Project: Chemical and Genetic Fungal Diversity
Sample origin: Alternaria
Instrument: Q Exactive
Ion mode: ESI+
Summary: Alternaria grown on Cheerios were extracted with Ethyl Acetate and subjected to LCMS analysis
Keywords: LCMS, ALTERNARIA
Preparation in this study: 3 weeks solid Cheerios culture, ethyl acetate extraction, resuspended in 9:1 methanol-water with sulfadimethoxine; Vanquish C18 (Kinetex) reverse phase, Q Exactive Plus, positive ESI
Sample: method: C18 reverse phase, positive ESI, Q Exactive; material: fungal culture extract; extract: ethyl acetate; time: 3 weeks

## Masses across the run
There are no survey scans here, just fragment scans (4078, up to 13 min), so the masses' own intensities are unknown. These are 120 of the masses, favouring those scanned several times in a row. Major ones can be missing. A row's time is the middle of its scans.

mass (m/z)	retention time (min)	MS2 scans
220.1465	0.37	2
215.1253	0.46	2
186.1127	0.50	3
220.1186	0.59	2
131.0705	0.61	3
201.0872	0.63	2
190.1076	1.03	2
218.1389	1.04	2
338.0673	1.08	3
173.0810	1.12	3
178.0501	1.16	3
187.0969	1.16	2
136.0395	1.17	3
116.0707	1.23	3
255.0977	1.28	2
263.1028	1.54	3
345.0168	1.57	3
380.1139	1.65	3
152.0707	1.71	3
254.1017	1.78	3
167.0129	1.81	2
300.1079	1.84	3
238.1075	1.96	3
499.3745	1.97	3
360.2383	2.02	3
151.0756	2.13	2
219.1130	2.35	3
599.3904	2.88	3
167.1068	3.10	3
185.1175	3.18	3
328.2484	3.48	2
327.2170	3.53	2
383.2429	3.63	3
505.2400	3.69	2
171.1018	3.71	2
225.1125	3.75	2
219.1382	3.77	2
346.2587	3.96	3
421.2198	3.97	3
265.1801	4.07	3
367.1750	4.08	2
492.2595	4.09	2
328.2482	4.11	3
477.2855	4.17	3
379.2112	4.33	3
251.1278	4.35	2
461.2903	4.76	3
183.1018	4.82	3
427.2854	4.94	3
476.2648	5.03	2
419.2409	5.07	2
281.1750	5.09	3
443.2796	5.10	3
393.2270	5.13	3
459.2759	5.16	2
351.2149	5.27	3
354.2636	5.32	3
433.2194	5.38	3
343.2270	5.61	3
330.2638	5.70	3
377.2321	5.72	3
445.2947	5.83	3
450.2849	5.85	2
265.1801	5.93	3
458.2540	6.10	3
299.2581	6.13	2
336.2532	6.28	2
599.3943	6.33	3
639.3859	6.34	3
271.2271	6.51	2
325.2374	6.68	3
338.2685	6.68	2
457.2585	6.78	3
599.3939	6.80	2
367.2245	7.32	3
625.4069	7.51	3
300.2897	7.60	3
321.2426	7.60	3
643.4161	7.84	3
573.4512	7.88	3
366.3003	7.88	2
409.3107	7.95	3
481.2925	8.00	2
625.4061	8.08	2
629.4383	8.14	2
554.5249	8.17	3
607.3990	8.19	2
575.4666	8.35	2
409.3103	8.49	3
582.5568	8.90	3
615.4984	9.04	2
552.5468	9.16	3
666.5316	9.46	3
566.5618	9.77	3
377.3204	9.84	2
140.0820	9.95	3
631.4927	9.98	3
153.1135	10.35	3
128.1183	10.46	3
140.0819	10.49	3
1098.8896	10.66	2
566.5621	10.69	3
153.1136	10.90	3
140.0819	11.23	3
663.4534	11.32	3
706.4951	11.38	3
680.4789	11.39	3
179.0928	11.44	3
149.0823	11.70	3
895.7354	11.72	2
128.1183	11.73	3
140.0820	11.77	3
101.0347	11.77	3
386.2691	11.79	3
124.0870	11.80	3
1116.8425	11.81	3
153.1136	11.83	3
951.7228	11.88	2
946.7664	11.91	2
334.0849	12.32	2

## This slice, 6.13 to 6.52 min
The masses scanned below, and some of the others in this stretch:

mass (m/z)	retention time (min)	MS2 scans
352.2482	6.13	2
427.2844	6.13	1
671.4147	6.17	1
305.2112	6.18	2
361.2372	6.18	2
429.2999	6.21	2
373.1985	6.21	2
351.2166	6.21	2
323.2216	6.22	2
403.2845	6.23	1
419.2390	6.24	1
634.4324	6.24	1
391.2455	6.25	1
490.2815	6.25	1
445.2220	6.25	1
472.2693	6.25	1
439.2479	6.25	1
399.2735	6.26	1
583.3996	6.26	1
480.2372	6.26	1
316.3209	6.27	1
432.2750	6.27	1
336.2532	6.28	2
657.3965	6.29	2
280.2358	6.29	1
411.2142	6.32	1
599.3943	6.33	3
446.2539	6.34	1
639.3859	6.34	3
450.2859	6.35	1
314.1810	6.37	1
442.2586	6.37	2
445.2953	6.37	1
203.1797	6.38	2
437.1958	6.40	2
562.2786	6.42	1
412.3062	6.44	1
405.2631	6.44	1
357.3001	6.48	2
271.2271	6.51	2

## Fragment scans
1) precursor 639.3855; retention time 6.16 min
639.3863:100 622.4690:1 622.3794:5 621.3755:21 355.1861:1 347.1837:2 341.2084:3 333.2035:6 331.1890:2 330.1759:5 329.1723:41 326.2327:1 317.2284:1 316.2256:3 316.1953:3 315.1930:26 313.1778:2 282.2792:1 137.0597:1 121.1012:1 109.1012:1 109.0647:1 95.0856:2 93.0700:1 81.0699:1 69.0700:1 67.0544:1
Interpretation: C36H56NaO8+; most likely C36H56O8 as [M+Na]+. No structure assigned. Confidence 0.95.
Peak formulas, by exact mass:
- 639.3863: precursor
- 621.3755: C36H54NaO7+ (loss of H2O)
- 347.1837: C18H28NaO5+
- 341.2084: C20H30NaO3+
- 333.2035: C18H30NaO4+
- 331.1890: C18H28NaO4+
- 329.1723: C18H26NaO4+
- 315.1930: C18H28NaO3+
- 313.1778: C18H26NaO3+
- 95.0856: C7H11+

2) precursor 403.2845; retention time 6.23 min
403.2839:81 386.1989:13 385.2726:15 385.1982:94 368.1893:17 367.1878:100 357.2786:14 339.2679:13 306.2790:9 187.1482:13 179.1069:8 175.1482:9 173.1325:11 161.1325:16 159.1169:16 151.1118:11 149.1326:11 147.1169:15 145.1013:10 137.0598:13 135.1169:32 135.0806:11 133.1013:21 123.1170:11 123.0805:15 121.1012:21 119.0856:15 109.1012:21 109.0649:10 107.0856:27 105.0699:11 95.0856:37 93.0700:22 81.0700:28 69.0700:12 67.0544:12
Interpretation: Ion formula C25H39O4+; adduct and structure open. Confidence 1.00.
Peak formulas, by exact mass:
- 403.2839: precursor
- 385.2726: C25H37O3+ (loss of H2O)
- 357.2786: C24H37O2+ (loss of CH2O2)
- 339.2679: C24H35O+ (loss of CH2O2 + H2O)
- 187.1482: C14H19+
- 179.1069: C11H15O2+
- 175.1482: C13H19+
- 173.1325: C13H17+
- 161.1325: C12H17+
- 159.1169: C12H15+
- 151.1118: C10H15O+
- 149.1326: C11H17+
- 147.1169: C11H15+
- 145.1013: C11H13+
- 137.0598: C8H9O2+
- 135.1169: C10H15+
- 135.0806: C9H11O+
- 123.1170: C9H15+
- 123.0805: C8H11O+
- 119.0856: C9H11+
- 109.1012: C8H13+
- 109.0649: C7H9O+
- 107.0856: C8H11+
- 105.0699: C8H9+
- 95.0856: C7H11+
- 93.0700: C7H9+
- 81.0700: C6H9+
- 69.0700: C5H9+
- 67.0544: C5H7+

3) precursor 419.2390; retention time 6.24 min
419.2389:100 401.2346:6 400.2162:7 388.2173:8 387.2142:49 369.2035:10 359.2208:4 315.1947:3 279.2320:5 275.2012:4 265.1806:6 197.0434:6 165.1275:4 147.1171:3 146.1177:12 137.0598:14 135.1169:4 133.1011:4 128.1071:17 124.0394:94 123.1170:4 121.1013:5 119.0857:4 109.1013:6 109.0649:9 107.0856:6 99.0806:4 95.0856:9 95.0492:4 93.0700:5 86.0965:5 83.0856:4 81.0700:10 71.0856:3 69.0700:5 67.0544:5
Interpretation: Fragments with one fitting formula: 146.1177 C7H16NO2+, 137.0598 C8H9O2+, 128.1071 C7H14NO+, 124.0394 C6H6NO2+, 109.1013 C8H13+, 109.0649 C7H9O+, 107.0856 C8H11+, 95.0856 C7H11+, 93.0700 C7H9+, 86.0965 C5H12N+, 81.0700 C6H9+, 69.0700 C5H9+. No confident formula. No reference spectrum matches.

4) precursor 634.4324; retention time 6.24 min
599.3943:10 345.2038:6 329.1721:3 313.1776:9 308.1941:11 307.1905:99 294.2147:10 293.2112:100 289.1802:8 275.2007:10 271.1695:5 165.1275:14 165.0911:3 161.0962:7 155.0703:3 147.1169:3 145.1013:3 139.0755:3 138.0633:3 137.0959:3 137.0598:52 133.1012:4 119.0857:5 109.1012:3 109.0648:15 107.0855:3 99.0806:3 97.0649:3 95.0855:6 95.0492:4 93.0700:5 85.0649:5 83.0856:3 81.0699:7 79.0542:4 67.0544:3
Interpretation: C36H60NO8+; most likely C36H56O8 as [M+NH4]+. No structure assigned. Confidence 0.90.
Peak formulas, by exact mass:
- 599.3943: C36H55O7+ (loss of H2O + NH3)
- 307.1905: C18H27O4+
- 293.2112: C18H29O3+
- 289.1802: C18H25O3+
- 275.2007: C18H27O2+
- 271.1695: C18H23O2+
- 165.1275: C11H17O+
- 161.0962: C11H13O+
- 137.0598: C8H9O2+
- 119.0857: C9H11+
- 109.0648: C7H9O+
- 95.0855: C7H11+
- 95.0492: C6H7O+
- 93.0700: C7H9+
- 85.0649: C5H9O+
- 81.0699: C6H9+

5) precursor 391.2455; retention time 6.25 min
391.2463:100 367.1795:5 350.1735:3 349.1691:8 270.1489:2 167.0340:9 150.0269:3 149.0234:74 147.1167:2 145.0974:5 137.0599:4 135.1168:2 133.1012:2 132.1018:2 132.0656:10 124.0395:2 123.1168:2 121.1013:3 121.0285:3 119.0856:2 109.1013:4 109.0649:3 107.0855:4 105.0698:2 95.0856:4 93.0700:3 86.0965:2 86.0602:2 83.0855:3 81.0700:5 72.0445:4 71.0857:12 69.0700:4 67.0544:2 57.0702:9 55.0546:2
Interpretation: Ion formula probably C21H36NaO5+. Confidence 0.64.
Peak formulas, by exact mass:
- 391.2463: precursor
- 167.0340: C8H7O4+
- 149.0234: C8H5O3+
- 137.0599: C8H9O2+
- 121.0285: C7H5O2+
- 109.1013: C8H13+
- 109.0649: C7H9O+
- 107.0855: C8H11+
- 95.0856: C7H11+
- 81.0700: C6H9+
- 71.0857: C5H11+
- 69.0700: C5H9+
- 57.0702: C4H9+

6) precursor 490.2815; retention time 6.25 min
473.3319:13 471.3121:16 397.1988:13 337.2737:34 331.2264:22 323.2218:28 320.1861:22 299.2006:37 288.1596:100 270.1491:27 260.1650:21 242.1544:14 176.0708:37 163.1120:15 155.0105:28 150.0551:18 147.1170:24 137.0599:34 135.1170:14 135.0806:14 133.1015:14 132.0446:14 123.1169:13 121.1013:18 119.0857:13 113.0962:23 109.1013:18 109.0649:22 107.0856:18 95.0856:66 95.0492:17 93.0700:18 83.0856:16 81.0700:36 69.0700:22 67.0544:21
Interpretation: Ion formula probably C27H40NO7+. This scan alone may not settle the call. Confidence 0.79.
Peak formulas, by exact mass:
- 337.2737: C21H37O3+ (loss of C6H3NO4)
- 331.2264: C21H31O3+ (loss of C6H9NO4)
- 323.2218: C19H31O4+ (loss of C8H9NO3)
- 320.1861: C18H26NO4+ (loss of C9H14O3)
- 299.2006: C20H27O2+ (loss of C7H13NO5)
- 288.1596: C17H22NO3+
- 270.1491: C17H20NO2+
- 260.1650: C16H22NO2+
- 242.1544: C16H20NO+
- 176.0708: C10H10NO2+
- 163.1120: C11H15O+
- 150.0551: C8H8NO2+
- 147.1170: C11H15+
- 137.0599: C8H9O2+
- 135.1170: C10H15+
- 135.0806: C9H11O+
- 132.0446: C8H6NO+
- 123.1169: C9H15+
- 119.0857: C9H11+
- 113.0962: C7H13O+
- 109.1013: C8H13+
- 109.0649: C7H9O+
- 107.0856: C8H11+
- 95.0856: C7H11+
- 95.0492: C6H7O+
- 93.0700: C7H9+
- 83.0856: C6H11+
- 81.0700: C6H9+
- 69.0700: C5H9+
- 67.0544: C5H7+

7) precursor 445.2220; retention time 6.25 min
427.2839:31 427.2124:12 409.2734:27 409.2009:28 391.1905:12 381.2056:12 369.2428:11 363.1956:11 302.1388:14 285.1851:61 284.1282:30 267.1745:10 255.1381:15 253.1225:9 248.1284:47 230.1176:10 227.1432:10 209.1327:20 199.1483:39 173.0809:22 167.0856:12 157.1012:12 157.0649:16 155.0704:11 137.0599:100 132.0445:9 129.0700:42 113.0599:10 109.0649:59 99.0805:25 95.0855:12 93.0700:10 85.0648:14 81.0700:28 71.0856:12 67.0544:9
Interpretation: Ion formula C25H33O7+; adduct and structure open. This scan alone may not settle the call. Confidence 0.96.
Peak formulas, by exact mass:
- 427.2124: C25H31O6+ (loss of H2O)
- 409.2009: C25H29O5+ (loss of 2 H2O)
- 391.1905: C25H27O4+ (loss of 3 H2O)
- 381.2056: C24H29O4+ (loss of CH2O2 + H2O)
- 363.1956: C24H27O3+
- 285.1851: C19H25O2+ (loss of C6H8O5)
- 267.1745: C19H23O+ (loss of C6H10O6)
- 255.1381: C17H19O2+ (loss of C8H14O5)
- 253.1225: C17H17O2+ (loss of C8H16O5)
- 227.1432: C16H19O+
- 209.1327: C16H17+
- 199.1483: C15H19+
- 173.0809: C8H13O4+
- 167.0856: C13H11+
- 157.1012: C12H13+
- 157.0649: C11H9O+
- 155.0704: C8H11O3+
- 137.0599: C8H9O2+
- 129.0700: C10H9+
- 113.0599: C6H9O2+
- 109.0649: C7H9O+
- 99.0805: C6H11O+
- 95.0855: C7H11+
- 93.0700: C7H9+
- 85.0648: C5H9O+
- 81.0700: C6H9+
- 71.0856: C5H11+
- 67.0544: C5H7+

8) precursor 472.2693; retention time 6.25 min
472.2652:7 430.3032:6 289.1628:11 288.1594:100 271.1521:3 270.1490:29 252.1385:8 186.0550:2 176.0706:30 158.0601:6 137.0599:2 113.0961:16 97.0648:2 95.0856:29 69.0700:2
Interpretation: Ion formula probably C27H38NO6+. Confidence 0.77.
Peak formulas, by exact mass:
- 472.2652: precursor
- 288.1594: C17H22NO3+ (loss of C10H16O3)
- 270.1490: C17H20NO2+
- 252.1385: C17H18NO+
- 176.0706: C10H10NO2+
- 158.0601: C10H8NO+
- 113.0961: C7H13O+
- 95.0856: C7H11+

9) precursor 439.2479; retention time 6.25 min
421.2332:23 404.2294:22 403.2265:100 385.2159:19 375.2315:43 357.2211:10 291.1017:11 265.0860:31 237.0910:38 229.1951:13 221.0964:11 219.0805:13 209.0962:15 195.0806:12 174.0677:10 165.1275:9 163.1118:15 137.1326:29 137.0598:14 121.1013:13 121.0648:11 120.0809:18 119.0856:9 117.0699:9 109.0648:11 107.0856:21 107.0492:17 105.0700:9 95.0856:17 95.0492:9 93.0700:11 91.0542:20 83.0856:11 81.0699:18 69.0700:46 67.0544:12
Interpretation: Precursor loses 2 H2O to 403.2265, 3 H2O to 385.2159, CH2O2 + H2O to 375.2315. Formula candidates: C27H35O5+, score 0.71. If C27H35O5+: peaks explained: 403.2265 C27H31O3+, 385.2159 C27H29O2+, 375.2315 C26H31O2+, 357.2211 C26H29O+, 265.0860 C17H13O3+, 237.0910 C16H13O2+, 229.1951 C17H25+, 221.0964 C16H13O+, 219.0805 C16H11O+, 209.0962 C15H13O+, 195.0806 C14H11O+, 165.1275 C11H17O+, 163.1118 C11H15O+, 137.1326 C10H17+, 137.0598 C8H9O2+, 121.0648 C8H9O+, 119.0856 C9H11+, 117.0699 C9H9+, 109.0648 C7H9O+, 107.0856 C8H11+, 107.0492 C7H7O+, 105.0700 C8H9+, 95.0856 C7H11+, 95.0492 C6H7O+, 93.0700 C7H9+, 91.0542 C7H7+, 83.0856 C6H11+, 81.0699 C6H9+, 69.0700 C5H9+, 67.0544 C5H7+. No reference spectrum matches.

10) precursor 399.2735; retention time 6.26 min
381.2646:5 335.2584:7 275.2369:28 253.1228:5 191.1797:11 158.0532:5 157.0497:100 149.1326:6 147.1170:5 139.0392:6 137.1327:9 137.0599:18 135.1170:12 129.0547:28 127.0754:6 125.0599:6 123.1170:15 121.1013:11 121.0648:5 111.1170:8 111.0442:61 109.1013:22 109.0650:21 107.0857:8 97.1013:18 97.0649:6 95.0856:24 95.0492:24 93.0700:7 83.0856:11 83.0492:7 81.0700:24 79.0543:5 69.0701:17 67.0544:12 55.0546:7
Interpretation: C22H39O6+; most likely C22H38O6 as [M+H]+. No structure assigned. Confidence 0.77.
Peak formulas, by exact mass:
- 381.2646: C22H37O5+ (loss of H2O)
- 335.2584: C21H35O3+ (loss of CH2O2 + H2O)
- 275.2369: C19H31O+ (loss of C3H8O5)
- 191.1797: C14H23+
- 157.0497: C7H9O4+
- 149.1326: C11H17+
- 147.1170: C11H15+
- 139.0392: C7H7O3+
- 137.1327: C10H17+
- 137.0599: C8H9O2+
- 135.1170: C10H15+
- 129.0547: C6H9O3+
- 127.0754: C7H11O2+
- 125.0599: C7H9O2+
- 123.1170: C9H15+
- 121.0648: C8H9O+
- 111.1170: C8H15+
- 111.0442: C6H7O2+
- 109.1013: C8H13+
- 109.0650: C7H9O+
- 107.0857: C8H11+
- 97.1013: C7H13+
- 97.0649: C6H9O+
- 95.0856: C7H11+
- 95.0492: C6H7O+
- 93.0700: C7H9+
- 83.0856: C6H11+
- 83.0492: C5H7O+
- 81.0700: C6H9+
- 79.0543: C6H7+
- 69.0701: C5H9+
- 67.0544: C5H7+
- 55.0546: C4H7+

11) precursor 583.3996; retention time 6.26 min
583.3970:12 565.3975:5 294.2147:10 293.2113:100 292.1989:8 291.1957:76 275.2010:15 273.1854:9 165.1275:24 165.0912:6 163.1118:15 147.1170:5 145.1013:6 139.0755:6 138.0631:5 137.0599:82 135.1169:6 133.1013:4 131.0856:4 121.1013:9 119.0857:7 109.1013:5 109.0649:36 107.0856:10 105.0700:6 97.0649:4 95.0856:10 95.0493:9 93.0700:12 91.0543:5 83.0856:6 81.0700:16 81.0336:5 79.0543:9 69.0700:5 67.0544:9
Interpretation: Ion formula C36H55O6+; adduct and structure open. Confidence 0.93.
Peak formulas, by exact mass:
- 583.3970: precursor
- 293.2113: C18H29O3+
- 291.1957: C18H27O3+
- 275.2010: C18H27O2+
- 273.1854: C18H25O2+
- 165.1275: C11H17O+
- 165.0912: C10H13O2+
- 163.1118: C11H15O+
- 147.1170: C11H15+
- 145.1013: C11H13+
- 139.0755: C8H11O2+
- 137.0599: C8H9O2+
- 135.1169: C10H15+
- 131.0856: C10H11+
- 119.0857: C9H11+
- 109.1013: C8H13+
- 109.0649: C7H9O+
- 107.0856: C8H11+
- 105.0700: C8H9+
- 95.0856: C7H11+
- 95.0493: C6H7O+
- 93.0700: C7H9+
- 91.0543: C7H7+
- 83.0856: C6H11+
- 81.0700: C6H9+
- 81.0336: C5H5O+
- 79.0543: C6H7+
- 69.0700: C5H9+
- 67.0544: C5H7+

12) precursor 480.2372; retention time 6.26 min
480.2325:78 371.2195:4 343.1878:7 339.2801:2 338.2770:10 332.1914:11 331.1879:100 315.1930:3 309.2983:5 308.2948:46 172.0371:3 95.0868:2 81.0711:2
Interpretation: Formula candidates: C21H39NO9P+, score 0.09. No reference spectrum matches.

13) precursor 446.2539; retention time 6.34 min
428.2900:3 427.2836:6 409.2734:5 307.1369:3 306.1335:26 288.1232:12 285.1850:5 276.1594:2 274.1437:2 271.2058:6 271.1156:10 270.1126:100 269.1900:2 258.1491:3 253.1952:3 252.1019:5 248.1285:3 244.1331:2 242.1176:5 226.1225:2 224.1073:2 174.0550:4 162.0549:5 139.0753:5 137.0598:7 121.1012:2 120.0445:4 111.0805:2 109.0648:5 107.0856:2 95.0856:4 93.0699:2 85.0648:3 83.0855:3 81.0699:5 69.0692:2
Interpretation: Ion formula C25H36NO6+; adduct and structure open. Confidence 0.93.
Peak formulas, by exact mass:
- 306.1335: C16H20NO5+ (loss of C9H16O)
- 288.1232: C16H18NO4+ (loss of C9H18O2)
- 285.1850: C19H25O2+ (loss of C6H11NO4)
- 271.2058: C19H27O+ (loss of C6H9NO5)
- 270.1126: C16H16NO3+ (loss of C9H20O3)
- 242.1176: C15H16NO2+
- 162.0549: C9H8NO2+
- 139.0753: C8H11O2+
- 137.0598: C8H9O2+
- 109.0648: C7H9O+
- 81.0699: C6H9+

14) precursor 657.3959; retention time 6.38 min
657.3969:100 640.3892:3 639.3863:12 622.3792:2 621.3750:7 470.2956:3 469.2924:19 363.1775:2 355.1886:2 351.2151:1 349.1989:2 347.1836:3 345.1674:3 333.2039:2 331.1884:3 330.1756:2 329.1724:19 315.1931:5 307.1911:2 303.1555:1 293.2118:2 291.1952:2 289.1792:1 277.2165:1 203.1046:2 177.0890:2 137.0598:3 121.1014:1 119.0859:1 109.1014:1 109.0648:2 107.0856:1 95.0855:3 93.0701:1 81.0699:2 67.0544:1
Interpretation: Ion formula probably C36H58NaO9+. This scan alone may not settle the call. Confidence 0.74.
Peak formulas, by exact mass:
- 657.3969: precursor
- 639.3863: C36H56NaO8+ (loss of H2O)
- 469.2924: C27H42NaO5+ (loss of C9H16O4)
- 363.1775: C18H28NaO6+
- 355.1886: C20H28NaO4+
- 351.2151: C18H32NaO5+
- 349.1989: C18H30NaO5+
- 347.1836: C18H28NaO5+
- 345.1674: C18H26NaO5+
- 333.2039: C18H30NaO4+
- 331.1884: C18H28NaO4+
- 329.1724: C18H26NaO4+
- 315.1931: C18H28NaO3+
- 307.1911: C18H27O4+
- 293.2118: C18H29O3+
- 291.1952: C18H27O3+
- 289.1792: C18H25O3+
- 277.2165: C18H29O2+
- 203.1046: C11H16NaO2+
- 177.0890: C9H14NaO2+
- 137.0598: C8H9O2+
- 119.0859: C9H11+
- 109.1014: C8H13+
- 109.0648: C7H9O+
- 107.0856: C8H11+
- 95.0855: C7H11+
- 93.0701: C7H9+
- 81.0699: C6H9+
- 67.0544: C5H7+

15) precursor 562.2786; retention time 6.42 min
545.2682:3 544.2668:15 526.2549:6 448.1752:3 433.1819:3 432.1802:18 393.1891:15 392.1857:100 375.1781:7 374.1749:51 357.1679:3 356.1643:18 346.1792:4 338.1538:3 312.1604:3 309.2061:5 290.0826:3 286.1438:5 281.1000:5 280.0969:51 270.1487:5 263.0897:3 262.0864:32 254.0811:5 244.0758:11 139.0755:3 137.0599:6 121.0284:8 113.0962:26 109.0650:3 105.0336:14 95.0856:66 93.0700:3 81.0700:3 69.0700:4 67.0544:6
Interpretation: Precursor loses H2O to 544.2668. Fragments with one fitting formula: 137.0599 C8H9O2+, 113.0962 C7H13O+, 95.0856 C7H11+, 67.0544 C5H7+. No confident formula. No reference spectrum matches.

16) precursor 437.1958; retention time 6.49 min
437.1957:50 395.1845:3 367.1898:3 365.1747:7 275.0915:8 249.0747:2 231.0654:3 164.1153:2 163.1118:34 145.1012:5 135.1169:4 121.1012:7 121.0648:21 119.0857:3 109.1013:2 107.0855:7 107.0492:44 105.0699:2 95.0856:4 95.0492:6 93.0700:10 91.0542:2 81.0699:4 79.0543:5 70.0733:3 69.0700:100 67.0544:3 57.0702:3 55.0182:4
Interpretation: Ion formula probably C26H29O6+. Confidence 0.56.
Peak formulas, by exact mass:
- 437.1957: precursor
- 365.1747: C23H25O4+ (loss of C3H4O2)
- 275.0915: C15H15O5+ (loss of C11H14O)
- 163.1118: C11H15O+
- 145.1012: C11H13+
- 121.0648: C8H9O+
- 107.0855: C8H11+
- 107.0492: C7H7O+
- 95.0492: C6H7O+
- 93.0700: C7H9+
- 79.0543: C6H7+
- 69.0700: C5H9+
- 55.0182: C3H3O+

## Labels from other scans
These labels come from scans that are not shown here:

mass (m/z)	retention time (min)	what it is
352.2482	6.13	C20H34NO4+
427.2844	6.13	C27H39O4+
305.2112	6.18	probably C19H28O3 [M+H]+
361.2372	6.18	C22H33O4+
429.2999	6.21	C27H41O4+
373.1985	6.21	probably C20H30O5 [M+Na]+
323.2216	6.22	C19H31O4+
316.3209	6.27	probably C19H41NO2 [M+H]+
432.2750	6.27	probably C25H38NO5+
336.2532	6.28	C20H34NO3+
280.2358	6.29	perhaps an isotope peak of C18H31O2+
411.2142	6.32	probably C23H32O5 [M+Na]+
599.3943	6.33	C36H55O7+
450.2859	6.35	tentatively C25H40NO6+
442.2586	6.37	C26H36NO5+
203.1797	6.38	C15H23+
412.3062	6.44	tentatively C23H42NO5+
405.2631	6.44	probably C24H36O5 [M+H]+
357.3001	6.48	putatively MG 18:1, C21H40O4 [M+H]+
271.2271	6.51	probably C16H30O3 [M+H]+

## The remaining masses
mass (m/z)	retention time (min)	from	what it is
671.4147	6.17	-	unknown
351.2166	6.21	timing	probably [M+H]+ of the molecule that gives 373.1985 (C20H30O5)
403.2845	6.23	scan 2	C25H39O4+
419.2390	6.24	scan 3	unknown
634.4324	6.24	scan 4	probably C36H56O8 [M+NH4]+
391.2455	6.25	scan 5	tentatively C21H36NaO5+
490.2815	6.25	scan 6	tentatively C27H40NO7+
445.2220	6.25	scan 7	probably C25H33O7+
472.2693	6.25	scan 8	tentatively C27H38NO6+
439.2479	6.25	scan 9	unknown
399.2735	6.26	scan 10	probably C22H38O6 [M+H]+
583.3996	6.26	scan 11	C36H55O6+
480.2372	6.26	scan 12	unknown
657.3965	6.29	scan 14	tentatively C36H58NaO9+
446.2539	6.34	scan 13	C25H36NO6+
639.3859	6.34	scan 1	probably C36H56O8 [M+Na]+
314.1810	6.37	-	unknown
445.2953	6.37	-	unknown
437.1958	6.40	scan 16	tentatively C26H29O6+
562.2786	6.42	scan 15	unknown

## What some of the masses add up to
- At 6.21 min, 2 masses probably come from one molecule, C20H30O5: 373.1985 [M+Na]+ and 351.2166 [M+H]+.